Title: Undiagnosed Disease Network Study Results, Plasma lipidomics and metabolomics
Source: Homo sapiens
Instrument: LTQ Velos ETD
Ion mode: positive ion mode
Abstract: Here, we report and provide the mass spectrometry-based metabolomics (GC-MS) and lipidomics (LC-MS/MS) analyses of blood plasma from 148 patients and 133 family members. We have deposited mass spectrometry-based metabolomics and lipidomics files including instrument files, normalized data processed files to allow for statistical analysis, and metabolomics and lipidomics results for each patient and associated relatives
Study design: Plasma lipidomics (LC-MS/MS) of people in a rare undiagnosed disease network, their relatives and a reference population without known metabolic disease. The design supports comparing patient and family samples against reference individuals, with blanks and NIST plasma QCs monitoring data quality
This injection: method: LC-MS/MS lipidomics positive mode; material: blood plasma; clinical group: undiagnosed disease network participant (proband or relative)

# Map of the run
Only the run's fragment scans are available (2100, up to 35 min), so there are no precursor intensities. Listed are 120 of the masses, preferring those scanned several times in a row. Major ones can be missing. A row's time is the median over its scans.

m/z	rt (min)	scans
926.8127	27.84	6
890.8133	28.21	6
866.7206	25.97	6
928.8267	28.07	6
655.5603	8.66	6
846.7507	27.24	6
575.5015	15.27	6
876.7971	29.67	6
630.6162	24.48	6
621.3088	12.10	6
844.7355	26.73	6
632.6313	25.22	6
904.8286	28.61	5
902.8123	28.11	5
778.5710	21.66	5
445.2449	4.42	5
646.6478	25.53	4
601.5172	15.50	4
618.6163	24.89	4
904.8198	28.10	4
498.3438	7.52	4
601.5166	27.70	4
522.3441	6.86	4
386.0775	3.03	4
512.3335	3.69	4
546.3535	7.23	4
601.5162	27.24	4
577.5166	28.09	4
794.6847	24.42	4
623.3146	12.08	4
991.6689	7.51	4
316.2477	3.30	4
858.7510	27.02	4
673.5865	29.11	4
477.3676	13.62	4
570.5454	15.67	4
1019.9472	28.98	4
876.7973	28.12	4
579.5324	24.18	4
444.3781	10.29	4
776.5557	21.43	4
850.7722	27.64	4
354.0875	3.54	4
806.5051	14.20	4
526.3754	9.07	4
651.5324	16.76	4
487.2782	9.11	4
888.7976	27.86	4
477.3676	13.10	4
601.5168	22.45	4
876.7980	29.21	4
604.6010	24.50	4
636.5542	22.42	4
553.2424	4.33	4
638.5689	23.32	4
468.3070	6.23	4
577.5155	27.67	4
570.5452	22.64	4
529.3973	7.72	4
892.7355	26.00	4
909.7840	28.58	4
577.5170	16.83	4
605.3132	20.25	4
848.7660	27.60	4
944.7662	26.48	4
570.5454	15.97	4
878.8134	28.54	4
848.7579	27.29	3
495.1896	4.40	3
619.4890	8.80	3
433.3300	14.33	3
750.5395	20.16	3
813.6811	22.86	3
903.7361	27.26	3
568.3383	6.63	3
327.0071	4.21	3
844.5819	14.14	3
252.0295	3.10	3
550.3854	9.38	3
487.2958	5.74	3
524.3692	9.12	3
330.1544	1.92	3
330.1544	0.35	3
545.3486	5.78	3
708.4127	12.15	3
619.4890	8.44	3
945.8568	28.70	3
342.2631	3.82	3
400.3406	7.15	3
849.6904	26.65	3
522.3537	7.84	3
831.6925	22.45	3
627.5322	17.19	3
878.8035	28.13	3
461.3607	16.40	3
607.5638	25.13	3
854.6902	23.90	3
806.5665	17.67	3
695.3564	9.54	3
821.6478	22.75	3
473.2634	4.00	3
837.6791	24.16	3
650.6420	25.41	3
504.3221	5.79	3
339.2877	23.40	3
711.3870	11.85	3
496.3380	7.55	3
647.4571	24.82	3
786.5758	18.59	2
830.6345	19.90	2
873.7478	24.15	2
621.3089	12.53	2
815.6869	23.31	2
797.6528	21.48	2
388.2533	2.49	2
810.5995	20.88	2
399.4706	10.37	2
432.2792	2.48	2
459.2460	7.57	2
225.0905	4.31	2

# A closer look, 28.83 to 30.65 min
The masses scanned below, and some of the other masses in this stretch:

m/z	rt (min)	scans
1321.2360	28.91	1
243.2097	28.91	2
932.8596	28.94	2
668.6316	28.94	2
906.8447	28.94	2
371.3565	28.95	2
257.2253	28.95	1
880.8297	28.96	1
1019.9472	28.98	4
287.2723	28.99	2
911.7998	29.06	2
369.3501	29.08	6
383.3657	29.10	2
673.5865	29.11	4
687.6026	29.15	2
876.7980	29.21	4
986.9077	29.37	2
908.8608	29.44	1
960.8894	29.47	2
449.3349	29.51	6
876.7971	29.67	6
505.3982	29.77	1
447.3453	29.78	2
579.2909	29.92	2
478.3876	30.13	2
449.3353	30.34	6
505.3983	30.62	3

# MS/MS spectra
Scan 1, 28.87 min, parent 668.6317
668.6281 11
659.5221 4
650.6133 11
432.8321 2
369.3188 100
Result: Composition C45H82NO2+; not identified further. A better scan would help confirm this.

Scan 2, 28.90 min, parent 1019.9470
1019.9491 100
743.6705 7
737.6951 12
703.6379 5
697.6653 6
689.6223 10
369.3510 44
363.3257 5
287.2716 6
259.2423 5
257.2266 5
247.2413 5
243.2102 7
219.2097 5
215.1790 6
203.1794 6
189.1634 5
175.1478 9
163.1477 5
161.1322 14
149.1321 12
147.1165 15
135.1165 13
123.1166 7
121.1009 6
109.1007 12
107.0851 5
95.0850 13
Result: Ion C72H123O2+, likely [M+H]+ of C72H122O2; structure open. A better scan would help confirm this.
Peak formulas, by exact mass:
95.0850 C7H11+
107.0851 C8H11+
109.1007 C8H13+
121.1009 C9H13+
123.1166 C9H15+
135.1165 C10H15+
147.1165 C11H15+
149.1321 C11H17+
161.1322 C12H17+
163.1477 C12H19+
175.1478 C13H19+
189.1634 C14H21+
203.1794 C15H23+
215.1790 C16H23+
219.2097 C16H27+
243.2102 C18H27+
247.2413 C18H31+
257.2266 C19H29+
259.2423 C19H31+
287.2716 C21H35+
363.3257 C24H43O2+
369.3510 C27H45+
689.6223 C48H81O2+
697.6653 C51H85+
703.6379 C49H83O2+
737.6951 C54H89+
743.6705 C52H87O2+
1019.9491 precursor
Candidates for C72H122O2 [M+H]+, with the chance of each:
CC(C)CCCC(C)C1CCC2C3CC=C4CC(CCCCCCCCC=CCCCCCCCC(=O)OC5CCC6(C)C(=CCC7C6CCC6(C)C(C(C)CCCC(C)C)CCC76)C5)CCC4(C)C3CCC12C (0.25)
not listed (0.75)

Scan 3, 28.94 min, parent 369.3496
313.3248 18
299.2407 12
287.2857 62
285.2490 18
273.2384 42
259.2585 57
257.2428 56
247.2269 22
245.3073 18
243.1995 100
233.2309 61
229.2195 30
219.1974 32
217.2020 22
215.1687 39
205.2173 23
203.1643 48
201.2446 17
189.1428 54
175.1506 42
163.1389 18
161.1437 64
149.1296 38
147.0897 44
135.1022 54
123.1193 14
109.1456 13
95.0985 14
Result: Composition C27H45+; not identified further. A better scan would help confirm this. Some main peaks are unassigned, so the spectrum may be mixed.

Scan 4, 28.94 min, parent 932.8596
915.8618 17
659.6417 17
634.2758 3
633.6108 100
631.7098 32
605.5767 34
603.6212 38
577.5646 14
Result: Ion formula probably C59H114NO6+. A better scan would help confirm this.

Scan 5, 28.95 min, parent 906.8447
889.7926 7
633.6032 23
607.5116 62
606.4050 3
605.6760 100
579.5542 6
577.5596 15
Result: Ion formula probably C57H112NO6+. A better scan would help confirm this.

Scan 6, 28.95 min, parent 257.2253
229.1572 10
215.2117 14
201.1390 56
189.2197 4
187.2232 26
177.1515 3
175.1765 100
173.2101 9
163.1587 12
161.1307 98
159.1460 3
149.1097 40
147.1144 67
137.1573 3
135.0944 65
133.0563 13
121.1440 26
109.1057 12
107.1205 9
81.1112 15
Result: Composition C19H29+; not identified further. A better scan would help confirm this. Some main peaks are unassigned, so the spectrum may be mixed.

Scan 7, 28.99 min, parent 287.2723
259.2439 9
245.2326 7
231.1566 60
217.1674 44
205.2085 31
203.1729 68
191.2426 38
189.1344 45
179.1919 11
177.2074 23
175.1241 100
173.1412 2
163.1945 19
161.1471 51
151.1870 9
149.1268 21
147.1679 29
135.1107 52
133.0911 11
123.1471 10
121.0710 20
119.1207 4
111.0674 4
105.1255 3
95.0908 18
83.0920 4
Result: Composition C21H35+; not identified further. A better scan would help confirm this. Some main peaks are unassigned, so the spectrum may be mixed.

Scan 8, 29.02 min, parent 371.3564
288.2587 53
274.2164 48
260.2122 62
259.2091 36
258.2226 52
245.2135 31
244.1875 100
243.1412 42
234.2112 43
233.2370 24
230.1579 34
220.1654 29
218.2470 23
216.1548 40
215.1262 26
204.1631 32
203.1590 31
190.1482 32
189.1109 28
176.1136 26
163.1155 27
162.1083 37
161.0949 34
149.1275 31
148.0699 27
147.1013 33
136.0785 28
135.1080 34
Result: Small ions: 149.1275 C6H17N2O2+, 147.1013 C7H15O3+.

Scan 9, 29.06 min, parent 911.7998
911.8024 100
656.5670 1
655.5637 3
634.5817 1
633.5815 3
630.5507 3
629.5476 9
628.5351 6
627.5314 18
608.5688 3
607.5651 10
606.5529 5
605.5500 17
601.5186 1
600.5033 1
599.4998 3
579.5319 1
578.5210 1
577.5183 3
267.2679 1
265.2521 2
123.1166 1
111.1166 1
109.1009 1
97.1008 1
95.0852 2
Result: Ion C57H108NaO6+, likely [M+Na]+ of C57H108O6; structure open.
Peak formulas, by exact mass:
95.0852 C7H11+
97.1008 C7H13+
109.1009 C8H13+
123.1166 C9H15+
265.2521 C18H33O+
267.2679 C18H35O+
577.5183 C37H69O4+
599.4998 C37H68NaO4+
605.5500 C39H73O4+
607.5651 C39H75O4+
627.5314 C39H72NaO4+
633.5815 C41H77O4+
655.5637 C41H76NaO4+
911.8024 precursor

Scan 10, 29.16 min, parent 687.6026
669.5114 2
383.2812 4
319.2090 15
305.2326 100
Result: Ion formula probably C46H80NaO2+. A better scan would help confirm this. Some main peaks are unassigned, so the spectrum may be mixed.

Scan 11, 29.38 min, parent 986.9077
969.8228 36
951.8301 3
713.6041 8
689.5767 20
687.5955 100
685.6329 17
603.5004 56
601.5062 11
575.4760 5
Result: Composition C63H120NO6+; not identified further. A better scan would help confirm this.

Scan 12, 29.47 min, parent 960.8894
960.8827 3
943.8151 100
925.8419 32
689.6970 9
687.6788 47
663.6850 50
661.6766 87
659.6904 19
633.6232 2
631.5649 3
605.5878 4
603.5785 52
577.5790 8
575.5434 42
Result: Ion formula probably C61H118NO6+. A better scan would help confirm this.

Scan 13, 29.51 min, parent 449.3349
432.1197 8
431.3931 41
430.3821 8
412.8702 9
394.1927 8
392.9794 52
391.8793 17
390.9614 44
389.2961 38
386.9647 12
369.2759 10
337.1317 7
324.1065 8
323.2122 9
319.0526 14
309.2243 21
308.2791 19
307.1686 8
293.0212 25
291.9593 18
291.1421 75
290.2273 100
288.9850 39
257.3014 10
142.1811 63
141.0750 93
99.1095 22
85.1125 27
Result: Ion formula probably C26H45N2O4+. A better scan would help confirm this. Some main peaks are unassigned, so the spectrum may be mixed.

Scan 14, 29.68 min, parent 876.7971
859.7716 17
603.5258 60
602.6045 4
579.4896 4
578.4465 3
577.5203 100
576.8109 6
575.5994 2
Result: Composition C55H106NO6+; not identified further.

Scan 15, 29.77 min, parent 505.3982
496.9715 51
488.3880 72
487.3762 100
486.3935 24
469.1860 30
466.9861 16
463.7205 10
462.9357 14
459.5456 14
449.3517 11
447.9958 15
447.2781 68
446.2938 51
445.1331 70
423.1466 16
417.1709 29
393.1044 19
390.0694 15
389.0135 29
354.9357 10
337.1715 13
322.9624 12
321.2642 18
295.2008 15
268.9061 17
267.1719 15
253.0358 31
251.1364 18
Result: Ion formula probably C30H53N2O4+. A better scan would help confirm this. Some main peaks are unassigned, so the spectrum may be mixed.

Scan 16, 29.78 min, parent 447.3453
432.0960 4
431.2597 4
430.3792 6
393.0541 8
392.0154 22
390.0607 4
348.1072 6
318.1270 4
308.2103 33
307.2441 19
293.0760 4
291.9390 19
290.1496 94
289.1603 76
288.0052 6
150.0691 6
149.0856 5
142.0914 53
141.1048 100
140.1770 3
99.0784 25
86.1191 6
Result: Ion formula probably C28H47O4+. A better scan would help confirm this. Some main peaks are unassigned, so the spectrum may be mixed.

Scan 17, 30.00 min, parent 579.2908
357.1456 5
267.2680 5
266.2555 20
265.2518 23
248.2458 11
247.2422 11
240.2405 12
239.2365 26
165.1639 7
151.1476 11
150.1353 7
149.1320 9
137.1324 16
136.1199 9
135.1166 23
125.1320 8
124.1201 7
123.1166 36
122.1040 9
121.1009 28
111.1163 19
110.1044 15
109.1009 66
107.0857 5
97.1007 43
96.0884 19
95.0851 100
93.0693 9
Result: Ion formula probably C32H44NaO8+. A better scan would help confirm this.
Peak formulas, by exact mass:
93.0693 C7H9+
95.0851 C7H11+
97.1007 C7H13+
107.0857 C8H11+
109.1009 C8H13+
111.1163 C8H15+
121.1009 C9H13+
123.1166 C9H15+
125.1320 C9H17+
135.1166 C10H15+
137.1324 C10H17+
149.1320 C11H17+
151.1476 C11H19+
165.1639 C12H21+
239.2365 C16H31O+
247.2422 C18H31+
265.2518 C18H33O+
267.2680 C18H35O+
357.1456 C22H22NaO3+

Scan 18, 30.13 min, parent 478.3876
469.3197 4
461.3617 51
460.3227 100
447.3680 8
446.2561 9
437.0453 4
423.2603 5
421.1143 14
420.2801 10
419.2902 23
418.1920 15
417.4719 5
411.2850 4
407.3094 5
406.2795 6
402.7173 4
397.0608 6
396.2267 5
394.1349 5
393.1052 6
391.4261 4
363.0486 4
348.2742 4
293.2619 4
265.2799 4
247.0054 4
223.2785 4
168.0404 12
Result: Ion formula probably C29H52NO4+. Some main peaks are unassigned, so the spectrum may be mixed.

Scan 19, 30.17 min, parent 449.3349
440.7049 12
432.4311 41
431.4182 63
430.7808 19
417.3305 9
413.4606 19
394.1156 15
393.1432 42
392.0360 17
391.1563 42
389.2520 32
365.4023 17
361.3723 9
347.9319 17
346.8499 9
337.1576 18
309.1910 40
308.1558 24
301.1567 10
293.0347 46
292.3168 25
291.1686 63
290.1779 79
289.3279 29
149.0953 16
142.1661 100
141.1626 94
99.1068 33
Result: Ion formula probably C26H45N2O4+. A better scan would help confirm this.

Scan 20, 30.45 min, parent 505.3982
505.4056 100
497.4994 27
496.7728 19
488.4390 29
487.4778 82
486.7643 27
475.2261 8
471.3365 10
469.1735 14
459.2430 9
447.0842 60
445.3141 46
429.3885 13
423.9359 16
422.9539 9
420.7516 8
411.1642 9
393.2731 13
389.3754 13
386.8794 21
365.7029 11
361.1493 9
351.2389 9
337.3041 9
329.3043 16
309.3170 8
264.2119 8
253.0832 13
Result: Ion formula probably C30H53N2O4+. A better scan would help confirm this.

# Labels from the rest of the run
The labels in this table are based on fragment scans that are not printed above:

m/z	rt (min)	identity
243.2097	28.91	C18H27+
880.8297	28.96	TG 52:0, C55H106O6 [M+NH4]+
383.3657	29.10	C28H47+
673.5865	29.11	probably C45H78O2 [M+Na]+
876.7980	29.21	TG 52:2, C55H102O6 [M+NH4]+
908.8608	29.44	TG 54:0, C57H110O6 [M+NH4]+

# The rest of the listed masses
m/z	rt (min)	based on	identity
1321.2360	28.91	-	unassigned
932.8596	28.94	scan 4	tentatively C59H114NO6+
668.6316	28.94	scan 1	probably C45H82NO2+
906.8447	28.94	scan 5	tentatively C57H112NO6+
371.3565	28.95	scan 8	unassigned
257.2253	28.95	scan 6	probably C19H29+ (the spectrum may be mixed)
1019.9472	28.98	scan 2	probably C72H122O2 [M+H]+
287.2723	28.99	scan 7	probably C21H35+ (the spectrum may be mixed)
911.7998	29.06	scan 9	probably C57H108O6 [M+Na]+
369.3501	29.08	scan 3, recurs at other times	probably C27H45+ (the spectrum may be mixed) (perhaps background, or a peak's tail)
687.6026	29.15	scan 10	tentatively C46H80NaO2+ (the spectrum may be mixed)
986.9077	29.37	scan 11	probably C63H120NO6+
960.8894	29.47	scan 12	tentatively C61H118NO6+
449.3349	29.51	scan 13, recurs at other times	tentatively C26H45N2O4+ (the spectrum may be mixed) (perhaps background, or a peak's tail)
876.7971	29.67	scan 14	probably C55H106NO6+
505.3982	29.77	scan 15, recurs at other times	tentatively C30H53N2O4+ (the spectrum may be mixed) (perhaps background, or a peak's tail)
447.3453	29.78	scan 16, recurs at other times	tentatively C28H47O4+ (the spectrum may be mixed) (perhaps background, or a peak's tail)
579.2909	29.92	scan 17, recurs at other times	tentatively C32H44NaO8+ (perhaps background, or a peak's tail)
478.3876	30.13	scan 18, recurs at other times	tentatively C29H52NO4+ (the spectrum may be mixed) (perhaps background, or a peak's tail)
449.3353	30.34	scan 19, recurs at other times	tentatively C26H45N2O4+ (perhaps background, or a peak's tail)
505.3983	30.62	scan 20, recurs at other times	tentatively C30H53N2O4+ (perhaps background, or a peak's tail)